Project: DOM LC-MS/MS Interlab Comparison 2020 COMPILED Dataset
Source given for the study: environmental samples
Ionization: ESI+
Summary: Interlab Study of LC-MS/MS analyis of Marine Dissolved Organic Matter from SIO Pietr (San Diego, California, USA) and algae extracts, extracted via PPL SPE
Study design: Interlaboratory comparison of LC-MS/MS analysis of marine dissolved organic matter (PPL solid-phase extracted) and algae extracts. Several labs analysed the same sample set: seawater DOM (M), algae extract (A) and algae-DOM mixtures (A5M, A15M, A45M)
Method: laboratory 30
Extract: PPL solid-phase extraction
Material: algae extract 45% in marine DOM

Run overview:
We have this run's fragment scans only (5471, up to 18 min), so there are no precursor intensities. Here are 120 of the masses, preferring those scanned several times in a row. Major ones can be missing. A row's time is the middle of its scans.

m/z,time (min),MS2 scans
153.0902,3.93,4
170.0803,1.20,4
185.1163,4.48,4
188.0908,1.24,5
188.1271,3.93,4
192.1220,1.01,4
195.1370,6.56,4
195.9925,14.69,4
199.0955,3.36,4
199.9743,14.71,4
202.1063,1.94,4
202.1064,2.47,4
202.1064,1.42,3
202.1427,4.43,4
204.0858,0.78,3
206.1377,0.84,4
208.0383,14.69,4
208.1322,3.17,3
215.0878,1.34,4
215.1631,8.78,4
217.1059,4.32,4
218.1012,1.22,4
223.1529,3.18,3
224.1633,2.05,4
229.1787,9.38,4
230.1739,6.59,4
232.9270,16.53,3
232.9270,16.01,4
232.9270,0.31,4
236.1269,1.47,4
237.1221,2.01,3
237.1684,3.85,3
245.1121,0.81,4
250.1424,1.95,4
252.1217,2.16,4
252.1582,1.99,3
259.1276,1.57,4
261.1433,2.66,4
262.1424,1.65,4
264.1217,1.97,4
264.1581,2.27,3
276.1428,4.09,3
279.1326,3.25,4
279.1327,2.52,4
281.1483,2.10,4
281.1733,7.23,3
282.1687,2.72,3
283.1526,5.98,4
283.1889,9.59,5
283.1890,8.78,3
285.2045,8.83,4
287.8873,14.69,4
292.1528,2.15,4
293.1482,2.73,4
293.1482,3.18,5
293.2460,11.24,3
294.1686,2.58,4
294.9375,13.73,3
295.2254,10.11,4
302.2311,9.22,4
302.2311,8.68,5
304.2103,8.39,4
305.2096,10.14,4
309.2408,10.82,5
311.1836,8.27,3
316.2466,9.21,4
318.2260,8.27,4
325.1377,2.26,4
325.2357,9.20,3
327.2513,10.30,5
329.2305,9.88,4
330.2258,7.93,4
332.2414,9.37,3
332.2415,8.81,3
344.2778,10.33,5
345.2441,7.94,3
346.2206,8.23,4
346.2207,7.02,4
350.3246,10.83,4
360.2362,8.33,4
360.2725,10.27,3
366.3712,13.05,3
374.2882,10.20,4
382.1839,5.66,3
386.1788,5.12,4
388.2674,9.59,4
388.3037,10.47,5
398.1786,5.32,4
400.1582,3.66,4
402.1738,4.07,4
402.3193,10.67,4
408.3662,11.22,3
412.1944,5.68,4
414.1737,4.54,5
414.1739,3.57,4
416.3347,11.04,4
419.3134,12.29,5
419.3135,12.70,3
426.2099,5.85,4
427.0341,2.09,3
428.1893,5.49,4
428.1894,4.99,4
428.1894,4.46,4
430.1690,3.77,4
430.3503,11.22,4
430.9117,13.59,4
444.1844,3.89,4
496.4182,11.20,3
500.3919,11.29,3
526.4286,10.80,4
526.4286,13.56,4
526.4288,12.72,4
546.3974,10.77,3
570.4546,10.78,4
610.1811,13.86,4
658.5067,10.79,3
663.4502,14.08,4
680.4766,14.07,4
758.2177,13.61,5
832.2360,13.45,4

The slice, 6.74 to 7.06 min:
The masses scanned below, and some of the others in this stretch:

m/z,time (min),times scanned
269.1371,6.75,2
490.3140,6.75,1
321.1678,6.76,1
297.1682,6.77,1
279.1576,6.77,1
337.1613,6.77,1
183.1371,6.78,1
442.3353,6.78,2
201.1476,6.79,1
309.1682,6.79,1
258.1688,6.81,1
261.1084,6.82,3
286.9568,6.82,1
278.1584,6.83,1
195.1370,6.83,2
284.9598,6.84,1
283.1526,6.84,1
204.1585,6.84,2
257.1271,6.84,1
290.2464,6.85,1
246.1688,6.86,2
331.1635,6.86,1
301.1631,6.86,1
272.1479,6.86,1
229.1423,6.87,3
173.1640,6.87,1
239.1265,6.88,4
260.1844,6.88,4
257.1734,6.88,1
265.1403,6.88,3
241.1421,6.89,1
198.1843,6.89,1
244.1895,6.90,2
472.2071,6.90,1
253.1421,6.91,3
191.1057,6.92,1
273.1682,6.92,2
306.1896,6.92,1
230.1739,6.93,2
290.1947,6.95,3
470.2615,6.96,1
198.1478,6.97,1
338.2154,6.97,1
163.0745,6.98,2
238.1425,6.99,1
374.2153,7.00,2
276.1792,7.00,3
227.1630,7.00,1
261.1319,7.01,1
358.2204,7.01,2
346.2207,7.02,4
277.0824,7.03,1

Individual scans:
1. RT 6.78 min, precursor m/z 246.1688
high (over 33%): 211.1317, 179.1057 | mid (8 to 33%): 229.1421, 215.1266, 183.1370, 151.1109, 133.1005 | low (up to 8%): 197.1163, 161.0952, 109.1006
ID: The ion is C12H24NO4+. (p = 1.00).
Peaks: 109.1006 C8H13+ loss of C4H11NO4 | 133.1005 C10H13+ | 151.1109 C10H15O+ | 161.0952 C11H13O+ | 179.1057 C11H15O2+ | 183.1370 C11H19O2+ loss of CH5NO2 | 197.1163 C11H17O3+ | 211.1317 C12H19O3+ loss of H2O + NH3 | 215.1266 C11H19O4+ loss of CH5N | 229.1421 C12H21O4+ loss of NH3

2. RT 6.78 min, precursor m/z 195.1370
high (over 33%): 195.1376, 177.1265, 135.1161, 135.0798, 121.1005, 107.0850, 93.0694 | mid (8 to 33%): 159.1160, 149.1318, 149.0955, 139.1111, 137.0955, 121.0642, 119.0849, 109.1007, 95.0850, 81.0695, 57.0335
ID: The ion is C12H19O2+. (p = 1.00).
Peaks: 57.0335 C3H5O+ loss of C9H14O | 81.0695 C6H9+ loss of C6H10O2 | 93.0694 C7H9+ loss of C5H10O2 | 95.0850 C7H11+ loss of C5H8O2 | 107.0850 C8H11+ loss of C4H8O2 | 109.1007 C8H13+ loss of C4H6O2 | 119.0849 C9H11+ loss of C3H8O2 | 121.0642 C8H9O+ loss of C4H10O | 121.1005 C9H13+ loss of C3H6O2 | 135.0798 C9H11O+ loss of C3H8O | 135.1161 C10H15+ loss of C2H4O2 | 137.0955 C9H13O+ loss of C3H6O | 139.1111 C9H15O+ loss of C3H4O | 149.0955 C10H13O+ loss of C2H6O | 149.1318 C11H17+ loss of CH2O2 | 159.1160 C12H15+ loss of 2 H2O | 177.1265 C12H17O+ loss of H2O | 195.1376 C12H19O2+ (precursor)

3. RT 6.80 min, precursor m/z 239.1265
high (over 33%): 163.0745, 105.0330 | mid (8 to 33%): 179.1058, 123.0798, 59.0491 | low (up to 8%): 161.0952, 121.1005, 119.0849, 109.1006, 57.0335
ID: Ion C13H19O4+, likely [M+H]+ of C13H18O4; structure open. (p = 0.94). Likely class: Benzene and substituted derivatives.
Peaks: 57.0335 C3H5O+ loss of C10H14O3 | 59.0491 C3H7O+ loss of C10H12O3 | 105.0330 C7H5O+ loss of C6H14O3 | 109.1006 C8H13+ loss of C5H6O4 | 119.0849 C9H11+ loss of C4H8O4 | 121.1005 C9H13+ loss of C4H6O4 | 123.0798 C8H11O+ loss of C5H8O3 | 161.0952 C11H13O+ loss of C2H6O3 | 163.0745 C10H11O2+ loss of C3H8O2 | 179.1058 C11H15O2+ loss of C2H4O2

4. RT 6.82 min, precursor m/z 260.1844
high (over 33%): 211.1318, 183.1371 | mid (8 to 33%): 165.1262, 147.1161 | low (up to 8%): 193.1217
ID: The ion is C13H26NO4+. (p = 1.00).
Peaks: 147.1161 C11H15+ | 165.1262 C11H17O+ | 183.1371 C11H19O2+ loss of C2H7NO2 | 193.1217 C12H17O2+ | 211.1318 C12H19O3+

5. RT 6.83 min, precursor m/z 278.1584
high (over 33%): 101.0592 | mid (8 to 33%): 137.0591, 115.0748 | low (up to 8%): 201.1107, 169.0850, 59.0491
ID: The ion is C12H24NO6+. (p = 0.99).
Peaks: 59.0491 C3H7O+ | 101.0592 C5H9O2+ loss of C7H15NO4 | 115.0748 C6H11O2+ loss of C6H13NO4 | 137.0591 C8H9O2+ | 169.0850 C9H13O3+ | 201.1107 C10H17O4+ loss of C2H7NO2

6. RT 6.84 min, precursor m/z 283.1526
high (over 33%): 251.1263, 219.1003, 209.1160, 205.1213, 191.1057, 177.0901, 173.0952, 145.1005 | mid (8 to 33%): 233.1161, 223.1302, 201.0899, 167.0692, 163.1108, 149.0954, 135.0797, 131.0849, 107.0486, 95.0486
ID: The ion is C15H23O5+. (p = 1.00).
Peaks: 95.0486 C6H7O+ loss of C9H16O4 | 107.0486 C7H7O+ loss of C8H16O4 | 131.0849 C10H11+ loss of C5H12O5 | 135.0797 C9H11O+ loss of C6H12O4 | 145.1005 C11H13+ loss of C4H10O5 | 149.0954 C10H13O+ loss of C5H10O4 | 163.1108 C11H15O+ loss of C4H8O4 | 167.0692 C9H11O3+ loss of C6H12O2 | 173.0952 C12H13O+ | 177.0901 C11H13O2+ loss of C4H10O3 | 191.1057 C12H15O2+ loss of C3H8O3 | 201.0899 C13H13O2+ | 205.1213 C13H17O2+ loss of C2H6O3 | 209.1160 C12H17O3+ loss of C3H6O2 | 219.1003 C13H15O3+ | 233.1161 C14H17O3+ | 251.1263 C14H19O4+ loss of CH4O

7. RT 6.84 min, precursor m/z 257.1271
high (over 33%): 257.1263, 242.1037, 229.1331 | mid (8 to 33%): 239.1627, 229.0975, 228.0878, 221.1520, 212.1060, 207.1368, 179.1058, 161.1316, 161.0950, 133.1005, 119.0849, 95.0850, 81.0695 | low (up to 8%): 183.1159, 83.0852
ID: The ion is C15H17N2O2+. (p = 1.00).
Peaks: 81.0695 C6H9+ loss of C9H8N2O2 | 83.0852 C6H11+ loss of C9H6N2O2 | 95.0850 C7H11+ loss of C8H6N2O2 | 119.0849 C9H11+ loss of C6H6N2O2 | 133.1005 C10H13+ loss of C5H4N2O2 | 161.0950 C11H13O+ loss of C4H4N2O | 161.1316 C12H17+ loss of C3N2O2 | 179.1058 C11H15O2+ loss of C4H2N2 | 183.1159 C14H15+ loss of CH2N2O2 | 212.1060 C14H14NO+ loss of CH3NO | 228.0878 C13H12N2O2+• | 229.1331 C14H17N2O+ loss of CO | 242.1037 C14H14N2O2+• | 257.1263 C15H17N2O2+ (precursor)

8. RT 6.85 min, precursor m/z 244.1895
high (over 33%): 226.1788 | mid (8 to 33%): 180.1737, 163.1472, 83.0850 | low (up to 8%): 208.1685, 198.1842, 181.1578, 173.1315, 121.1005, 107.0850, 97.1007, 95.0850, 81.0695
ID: Ion C13H26NO3+, likely [M+H]+ of C13H25NO3; structure open. (p = 0.99). Likely class: Fatty Acyls.
Possible structures for C13H25NO3 [M+H]+ (probability): 13-amino-13-oxotridecanoic acid, NC(=O)CCCCCCCCCCCC(=O)O (in silico) (21%) | something else (79%)
Peaks: 81.0695 C6H9+ loss of C7H17NO3 | 83.0850 C6H11+ loss of C7H15NO3 | 95.0850 C7H11+ loss of C6H15NO3 | 97.1007 C7H13+ loss of C6H13NO3 | 107.0850 C8H11+ | 121.1005 C9H13+ | 163.1472 C12H19+ | 173.1315 C13H17+ | 180.1737 C12H22N+ loss of CH2O2 + H2O | 181.1578 C12H21O+ loss of CH5NO2 | 198.1842 C12H24NO+ loss of CH2O2 | 208.1685 C13H22NO+ loss of 2 H2O | 226.1788 C13H24NO2+ loss of H2O

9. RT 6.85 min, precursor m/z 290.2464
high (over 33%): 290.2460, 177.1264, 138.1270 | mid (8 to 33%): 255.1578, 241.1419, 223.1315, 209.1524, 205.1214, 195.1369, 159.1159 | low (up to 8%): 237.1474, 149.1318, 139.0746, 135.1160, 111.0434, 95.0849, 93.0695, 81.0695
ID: The ion is C19H32NO+. (p = 0.90).
Peaks: 81.0695 C6H9+ | 93.0695 C7H9+ loss of C12H23NO | 95.0849 C7H11+ loss of C12H21NO | 135.1160 C10H15+ loss of C9H17NO | 138.1270 C9H16N+ loss of C10H16O | 149.1318 C11H17+ loss of C8H15NO | 159.1159 C12H15+ loss of C7H17NO | 177.1264 C12H17O+ loss of C7H15N | 290.2460 C19H32NO+ (precursor)

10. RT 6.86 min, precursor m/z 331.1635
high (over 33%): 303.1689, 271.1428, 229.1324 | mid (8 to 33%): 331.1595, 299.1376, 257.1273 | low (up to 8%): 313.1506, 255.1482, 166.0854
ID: Ion C18H23N2O4+, likely [M+H]+ of C18H22N2O4; structure open. (p = 0.87).
Peaks: 166.0854 C9H12NO2+ loss of C9H11NO2 | 229.1324 C14H17N2O+ loss of C4H6O3 | 255.1482 C16H19N2O+ loss of C2H4O3 | 257.1273 C15H17N2O2+ loss of C3H6O2 | 271.1428 C16H19N2O2+ loss of C2H4O2 | 299.1376 C17H19N2O3+ loss of CH4O | 303.1689 C17H23N2O3+ loss of CO

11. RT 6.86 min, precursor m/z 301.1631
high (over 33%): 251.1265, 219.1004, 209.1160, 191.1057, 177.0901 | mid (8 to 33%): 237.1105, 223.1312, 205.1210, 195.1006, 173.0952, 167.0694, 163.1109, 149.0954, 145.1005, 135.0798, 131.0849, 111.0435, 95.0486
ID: Ion C15H25O6+, likely [M+H]+ of C15H24O6; structure open. (p = 0.97).
Peaks: 95.0486 C6H7O+ | 111.0435 C6H7O2+ loss of C9H18O4 | 131.0849 C10H11+ | 135.0798 C9H11O+ loss of C6H14O5 | 145.1005 C11H13+ | 149.0954 C10H13O+ loss of C5H12O5 | 163.1109 C11H15O+ loss of C4H10O5 | 167.0694 C9H11O3+ loss of C6H14O3 | 173.0952 C12H13O+ | 191.1057 C12H15O2+ | 195.1006 C11H15O3+ loss of C4H10O3 | 205.1210 C13H17O2+ | 209.1160 C12H17O3+ loss of C3H8O3 | 219.1004 C13H15O3+ | 223.1312 C13H19O3+ loss of C2H6O3 | 237.1105 C13H17O4+ | 251.1265 C14H19O4+

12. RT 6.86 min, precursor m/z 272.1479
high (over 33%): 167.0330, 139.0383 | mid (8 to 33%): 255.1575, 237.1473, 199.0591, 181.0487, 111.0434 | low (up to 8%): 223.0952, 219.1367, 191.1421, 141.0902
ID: Ion C13H22NO5+, likely [M+NH4]+ of C13H18O5; structure open. (p = 0.92).
Peaks: 111.0434 C6H7O2+ loss of C7H15NO3 | 139.0383 C7H7O3+ loss of C6H15NO2 | 141.0902 C8H13O2+ loss of C5H9NO3 | 199.0591 C9H11O5+ loss of C4H11N | 223.0952 C12H15O4+

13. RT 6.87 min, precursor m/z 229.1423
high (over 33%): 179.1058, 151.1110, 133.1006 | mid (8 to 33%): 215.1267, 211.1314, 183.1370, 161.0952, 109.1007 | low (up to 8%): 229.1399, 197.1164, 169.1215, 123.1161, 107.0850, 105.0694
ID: The ion is C12H21O4+. (p = 1.00).
Peaks: 105.0694 C8H9+ | 107.0850 C8H11+ loss of C4H10O4 | 109.1007 C8H13+ loss of C4H8O4 | 123.1161 C9H15+ loss of C3H6O4 | 133.1006 C10H13+ | 151.1110 C10H15O+ loss of C2H6O3 | 161.0952 C11H13O+ | 169.1215 C10H17O2+ loss of C2H4O2 | 179.1058 C11H15O2+ | 183.1370 C11H19O2+ loss of CH2O2 | 197.1164 C11H17O3+ loss of CH4O | 211.1314 C12H19O3+ loss of H2O | 215.1267 C11H19O4+ loss of CH2 | 229.1399 C12H21O4+ (precursor)

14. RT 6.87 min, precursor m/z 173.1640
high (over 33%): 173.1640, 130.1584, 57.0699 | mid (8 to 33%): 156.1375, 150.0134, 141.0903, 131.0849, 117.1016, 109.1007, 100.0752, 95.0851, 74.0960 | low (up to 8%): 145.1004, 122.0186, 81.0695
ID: Ion C9H21N2O+, likely [M+H]+ of C9H20N2O; structure open. (p = 0.96). Likely class: Organic carbonic acids and derivatives.
Possible structures for C9H20N2O [M+H]+ (probability): 1,1-dibutylurea, CCCCN(CCCC)C(N)=O (26%) | something else (74%)
Peaks: 57.0699 C4H9+ loss of C5H12N2O | 74.0960 C4H12N+ loss of C5H9NO | 81.0695 C6H9+ | 95.0851 C7H11+ | 100.0752 C5H10NO+ loss of C4H11N | 109.1007 C8H13+ | 117.1016 C5H13N2O+ loss of C4H8 | 130.1584 C8H20N+ loss of HNCO | 156.1375 C9H18NO+ loss of NH3 | 173.1640 C9H21N2O+ (precursor)

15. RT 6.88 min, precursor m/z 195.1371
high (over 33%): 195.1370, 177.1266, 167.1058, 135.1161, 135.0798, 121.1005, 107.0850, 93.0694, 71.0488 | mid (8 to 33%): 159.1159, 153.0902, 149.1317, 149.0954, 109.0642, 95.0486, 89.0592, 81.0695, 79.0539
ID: The ion is C12H19O2+. (p = 1.00).
Peaks: 71.0488 C4H7O+ loss of C8H12O | 79.0539 C6H7+ loss of C6H12O2 | 81.0695 C6H9+ loss of C6H10O2 | 93.0694 C7H9+ loss of C5H10O2 | 95.0486 C6H7O+ loss of C6H12O | 107.0850 C8H11+ loss of C4H8O2 | 109.0642 C7H9O+ loss of C5H10O | 121.1005 C9H13+ loss of C3H6O2 | 135.0798 C9H11O+ loss of C3H8O | 135.1161 C10H15+ loss of C2H4O2 | 149.0954 C10H13O+ loss of C2H6O | 149.1317 C11H17+ loss of CH2O2 | 153.0902 C9H13O2+ loss of C3H6 | 159.1159 C12H15+ loss of 2 H2O | 167.1058 C10H15O2+ loss of C2H4 | 177.1266 C12H17O+ loss of H2O | 195.1370 C12H19O2+ (precursor)

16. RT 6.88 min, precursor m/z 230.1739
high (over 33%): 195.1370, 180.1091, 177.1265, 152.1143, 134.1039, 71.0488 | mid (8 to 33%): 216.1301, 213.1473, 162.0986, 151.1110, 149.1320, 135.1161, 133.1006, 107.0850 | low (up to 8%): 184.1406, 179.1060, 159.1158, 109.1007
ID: Ion C12H24NO3+, likely [M+NH4]+ of C12H20O3; structure open. (p = 0.99).
Peaks: 71.0488 C4H7O+ loss of C8H17NO2 | 107.0850 C8H11+ | 109.1007 C8H13+ loss of C4H11NO3 | 133.1006 C10H13+ | 135.1161 C10H15+ | 149.1320 C11H17+ | 151.1110 C10H15O+ | 159.1158 C12H15+ | 177.1265 C12H17O+ loss of 2 H2O + NH3 | 195.1370 C12H19O2+ loss of H2O + NH3 | 213.1473 C12H21O3+ loss of NH3

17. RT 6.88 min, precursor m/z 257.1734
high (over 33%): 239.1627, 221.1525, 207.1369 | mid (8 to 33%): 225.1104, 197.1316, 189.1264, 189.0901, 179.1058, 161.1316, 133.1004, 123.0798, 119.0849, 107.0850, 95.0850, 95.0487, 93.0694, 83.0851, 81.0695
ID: The ion is C14H25O4+. (p = 1.00).
Peaks: 81.0695 C6H9+ loss of C8H16O4 | 83.0851 C6H11+ loss of C8H14O4 | 93.0694 C7H9+ loss of C7H16O4 | 95.0487 C6H7O+ loss of C8H18O3 | 95.0850 C7H11+ loss of C7H14O4 | 107.0850 C8H11+ loss of C6H14O4 | 119.0849 C9H11+ | 123.0798 C8H11O+ loss of C6H14O3 | 133.1004 C10H13+ | 161.1316 C12H17+ | 179.1058 C11H15O2+ | 189.1264 C13H17O+ | 207.1369 C13H19O2+ | 221.1525 C14H21O2+ loss of 2 H2O | 239.1627 C14H23O3+ loss of H2O

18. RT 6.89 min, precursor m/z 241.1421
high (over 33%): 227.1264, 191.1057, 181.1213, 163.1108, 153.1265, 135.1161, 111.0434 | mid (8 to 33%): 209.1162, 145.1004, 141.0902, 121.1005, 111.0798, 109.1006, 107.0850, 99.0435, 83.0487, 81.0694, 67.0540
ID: The ion is C13H21O4+. (p = 0.99).
Peaks: 67.0540 C5H7+ loss of C8H14O4 | 81.0694 C6H9+ loss of C7H12O4 | 83.0487 C5H7O+ loss of C8H14O3 | 99.0435 C5H7O2+ loss of C8H14O2 | 107.0850 C8H11+ loss of C5H10O4 | 109.1006 C8H13+ loss of C5H8O4 | 111.0434 C6H7O2+ loss of C7H14O2 | 111.0798 C7H11O+ loss of C6H10O3 | 121.1005 C9H13+ loss of C4H8O4 | 135.1161 C10H15+ loss of C3H6O4 | 141.0902 C8H13O2+ loss of C5H8O2 | 145.1004 C11H13+ | 153.1265 C10H17O+ loss of C3H4O3 | 163.1108 C11H15O+ loss of C2H6O3 | 181.1213 C11H17O2+ loss of C2H4O2 | 191.1057 C12H15O2+ | 209.1162 C12H17O3+ loss of CH4O | 227.1264 C12H19O4+ loss of CH2

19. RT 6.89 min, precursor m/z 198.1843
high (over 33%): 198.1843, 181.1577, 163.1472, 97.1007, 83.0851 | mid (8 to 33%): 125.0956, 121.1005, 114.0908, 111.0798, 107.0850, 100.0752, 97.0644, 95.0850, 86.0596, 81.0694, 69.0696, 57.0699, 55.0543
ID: The ion is C12H24NO+. (p = 1.00).
Peaks: 55.0543 C4H7+ loss of C8H17NO | 57.0699 C4H9+ loss of C8H15NO | 69.0696 C5H9+ loss of C7H15NO | 81.0694 C6H9+ loss of C6H15NO | 83.0851 C6H11+ loss of C6H13NO | 86.0596 C4H8NO+ loss of C8H16 | 95.0850 C7H11+ loss of C5H13NO | 97.0644 C6H9O+ loss of C6H15N | 97.1007 C7H13+ loss of C5H11NO | 100.0752 C5H10NO+ loss of C7H14 | 107.0850 C8H11+ | 111.0798 C7H11O+ loss of C5H13N | 114.0908 C6H12NO+ loss of C6H12 | 121.1005 C9H13+ | 125.0956 C8H13O+ loss of C4H11N | 163.1472 C12H19+ loss of H2O + NH3 | 181.1577 C12H21O+ loss of NH3 | 198.1843 C12H24NO+ (precursor)

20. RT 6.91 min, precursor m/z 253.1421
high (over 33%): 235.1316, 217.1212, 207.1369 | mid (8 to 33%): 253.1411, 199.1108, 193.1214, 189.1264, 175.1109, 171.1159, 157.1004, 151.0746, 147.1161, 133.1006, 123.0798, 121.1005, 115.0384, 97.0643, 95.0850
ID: The ion is C14H21O4+. (p = 1.00).
Peaks: 95.0850 C7H11+ loss of C7H10O4 | 97.0643 C6H9O+ loss of C8H12O3 | 115.0384 C5H7O3+ loss of C9H14O | 121.1005 C9H13+ loss of C5H8O4 | 123.0798 C8H11O+ loss of C6H10O3 | 133.1006 C10H13+ loss of C4H8O4 | 147.1161 C11H15+ loss of C3H6O4 | 151.0746 C9H11O2+ loss of C5H10O2 | 157.1004 C12H13+ | 171.1159 C13H15+ | 175.1109 C12H15O+ loss of C2H6O3 | 189.1264 C13H17O+ loss of CH2O2 + H2O | 193.1214 C12H17O2+ loss of C2H4O2 | 199.1108 C14H15O+ loss of 3 H2O | 207.1369 C13H19O2+ loss of CH2O2 | 217.1212 C14H17O2+ loss of 2 H2O | 235.1316 C14H19O3+ loss of H2O | 253.1411 C14H21O4+ (precursor)

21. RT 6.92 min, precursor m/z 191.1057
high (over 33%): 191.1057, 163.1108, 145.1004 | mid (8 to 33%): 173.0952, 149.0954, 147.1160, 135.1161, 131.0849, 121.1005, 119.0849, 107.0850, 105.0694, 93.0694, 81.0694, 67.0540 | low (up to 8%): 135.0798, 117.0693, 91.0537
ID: The ion is C12H15O2+. (p = 1.00).
Peaks: 67.0540 C5H7+ loss of C7H8O2 | 81.0694 C6H9+ loss of C6H6O2 | 91.0537 C7H7+ loss of C5H8O2 | 93.0694 C7H9+ loss of C5H6O2 | 105.0694 C8H9+ loss of C4H6O2 | 107.0850 C8H11+ loss of C4H4O2 | 117.0693 C9H9+ loss of C3H6O2 | 119.0849 C9H11+ loss of C3H4O2 | 121.1005 C9H13+ loss of C3H2O2 | 131.0849 C10H11+ loss of C2H4O2 | 135.0798 C9H11O+ loss of C3H4O | 135.1161 C10H15+ loss of C2O2 | 145.1004 C11H13+ loss of CH2O2 | 147.1160 C11H15+ loss of CO2 | 149.0954 C10H13O+ loss of C2H2O | 163.1108 C11H15O+ loss of CO | 173.0952 C12H13O+ loss of H2O | 191.1057 C12H15O2+ (precursor)

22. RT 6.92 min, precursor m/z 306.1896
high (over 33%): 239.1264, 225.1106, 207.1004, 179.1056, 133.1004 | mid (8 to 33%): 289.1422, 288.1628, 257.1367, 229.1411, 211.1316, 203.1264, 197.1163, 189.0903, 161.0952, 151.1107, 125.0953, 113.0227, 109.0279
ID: Ion C14H28NO6+, likely [M+NH4]+ of C14H24O6; structure open. (p = 0.97).
Peaks: 109.0279 C6H5O2+ | 113.0227 C5H5O3+ | 125.0953 C8H13O+ loss of C6H15NO5 | 133.1004 C10H13+ | 151.1107 C10H15O+ | 161.0952 C11H13O+ | 179.1056 C11H15O2+ | 189.0903 C12H13O2+ | 197.1163 C11H17O3+ | 203.1264 C10H19O4+ loss of C4H9NO2 | 207.1004 C12H15O3+ | 211.1316 C12H19O3+ | 225.1106 C12H17O4+ | 239.1264 C13H19O4+ | 257.1367 C13H21O5+

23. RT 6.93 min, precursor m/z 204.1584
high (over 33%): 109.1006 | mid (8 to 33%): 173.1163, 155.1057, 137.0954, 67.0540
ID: The ion is C10H22NO3+. (p = 1.00).
Peaks: 67.0540 C5H7+ | 109.1006 C8H13+ | 137.0954 C9H13O+ | 155.1057 C9H15O2+ | 173.1163 C9H17O3+ loss of CH5N

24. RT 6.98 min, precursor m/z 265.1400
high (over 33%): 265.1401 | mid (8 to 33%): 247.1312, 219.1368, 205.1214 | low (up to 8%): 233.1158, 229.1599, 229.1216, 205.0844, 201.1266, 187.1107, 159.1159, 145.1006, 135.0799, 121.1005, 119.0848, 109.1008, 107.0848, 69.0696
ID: Fragments with one fitting formula: 121.1005 C9H13+, 109.1008 C8H13+, 107.0848 C8H11+, 69.0696 C5H9+.

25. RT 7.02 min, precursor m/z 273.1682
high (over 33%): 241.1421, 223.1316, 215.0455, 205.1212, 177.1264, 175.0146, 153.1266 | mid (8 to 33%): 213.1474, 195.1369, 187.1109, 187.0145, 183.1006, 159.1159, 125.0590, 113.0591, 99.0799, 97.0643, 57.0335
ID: Ion C14H25O5+, likely [M+H]+ of C14H24O5; structure open. (p = 0.95).
Peaks: 57.0335 C3H5O+ | 97.0643 C6H9O+ loss of C8H16O4 | 99.0799 C6H11O+ loss of C8H14O4 | 113.0591 C6H9O2+ loss of C8H16O3 | 125.0590 C7H9O2+ loss of C7H16O3 | 153.1266 C10H17O+ loss of C4H8O4 | 159.1159 C12H15+ | 177.1264 C12H17O+ | 183.1006 C10H15O3+ loss of C4H10O2 | 187.1109 C13H15O+ | 195.1369 C12H19O2+ loss of C2H6O3 | 205.1212 C13H17O2+ | 213.1474 C12H21O3+ loss of C2H4O2 | 223.1316 C13H19O3+ | 241.1421 C13H21O4+ loss of CH4O

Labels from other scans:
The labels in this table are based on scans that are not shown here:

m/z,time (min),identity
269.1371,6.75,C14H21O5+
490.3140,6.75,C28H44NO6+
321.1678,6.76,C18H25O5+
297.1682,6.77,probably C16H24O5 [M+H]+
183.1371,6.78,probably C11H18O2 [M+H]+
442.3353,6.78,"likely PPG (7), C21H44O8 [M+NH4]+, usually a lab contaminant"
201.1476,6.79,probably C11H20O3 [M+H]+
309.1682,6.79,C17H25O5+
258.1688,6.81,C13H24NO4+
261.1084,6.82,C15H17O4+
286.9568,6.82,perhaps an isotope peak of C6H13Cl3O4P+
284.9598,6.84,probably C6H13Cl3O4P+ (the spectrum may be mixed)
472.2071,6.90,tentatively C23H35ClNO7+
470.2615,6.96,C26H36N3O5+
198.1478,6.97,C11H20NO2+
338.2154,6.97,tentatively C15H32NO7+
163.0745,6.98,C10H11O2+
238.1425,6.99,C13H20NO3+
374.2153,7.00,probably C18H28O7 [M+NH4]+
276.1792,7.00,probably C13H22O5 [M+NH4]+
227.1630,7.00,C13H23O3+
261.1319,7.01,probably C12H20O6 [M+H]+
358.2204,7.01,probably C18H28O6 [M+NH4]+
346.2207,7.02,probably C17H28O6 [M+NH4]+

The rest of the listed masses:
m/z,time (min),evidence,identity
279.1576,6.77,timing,probably [M+H-H2O]+ of the molecule that gives 297.1682 (C16H24O5)
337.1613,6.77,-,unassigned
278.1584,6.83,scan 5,C12H24NO6+
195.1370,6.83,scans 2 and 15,C12H19O2+
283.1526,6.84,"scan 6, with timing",probably [M+H-H2O]+ of the molecule that gives 301.1631 (C15H24O6)
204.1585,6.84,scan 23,C10H22NO3+
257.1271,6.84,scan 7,C15H17N2O2+
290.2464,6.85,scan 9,C19H32NO+
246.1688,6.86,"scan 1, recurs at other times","C12H24NO4+ (perhaps background, or a peak's tail)"
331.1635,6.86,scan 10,probably C18H22N2O4 [M+H]+
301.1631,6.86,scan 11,probably C15H24O6 [M+H]+
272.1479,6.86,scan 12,probably C13H18O5 [M+NH4]+
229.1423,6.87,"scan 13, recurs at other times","C12H21O4+ (perhaps background, or a peak's tail)"
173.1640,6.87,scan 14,probably C9H20N2O [M+H]+
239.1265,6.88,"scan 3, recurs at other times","probably C13H18O4 [M+H]+ (perhaps background, or a peak's tail)"
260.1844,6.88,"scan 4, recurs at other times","C13H26NO4+ (perhaps background, or a peak's tail)"
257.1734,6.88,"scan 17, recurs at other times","C14H25O4+ (perhaps background, or a peak's tail)"
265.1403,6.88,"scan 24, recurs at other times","unassigned (perhaps background, or a peak's tail)"
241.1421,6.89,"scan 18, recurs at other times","C13H21O4+ (perhaps background, or a peak's tail)"
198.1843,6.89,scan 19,C12H24NO+
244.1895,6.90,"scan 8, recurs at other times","probably C13H25NO3 [M+H]+ (perhaps background, or a peak's tail)"
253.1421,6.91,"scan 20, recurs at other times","C14H21O4+ (perhaps background, or a peak's tail)"
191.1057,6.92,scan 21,C12H15O2+
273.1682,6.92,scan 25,probably C14H24O5 [M+H]+
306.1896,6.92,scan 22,probably C14H24O6 [M+NH4]+
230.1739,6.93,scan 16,probably C12H20O3 [M+NH4]+
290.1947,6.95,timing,probably [M+NH4]+ of the molecule that gives 273.1682 (C14H24O5)
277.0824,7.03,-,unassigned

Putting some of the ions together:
- At 6.77 min, 2 masses probably come from one molecule, C16H24O5: 297.1682 [M+H]+ and 279.1576 [M+H-H2O]+.
- At 6.86 min, 2 masses probably come from one molecule, C15H24O6: 301.1631 [M+H]+ and 283.1526 [M+H-H2O]+.
- At 6.92 min, 2 masses probably come from one molecule, C14H24O5: 273.1682 [M+H]+ and 290.1947 [M+NH4]+.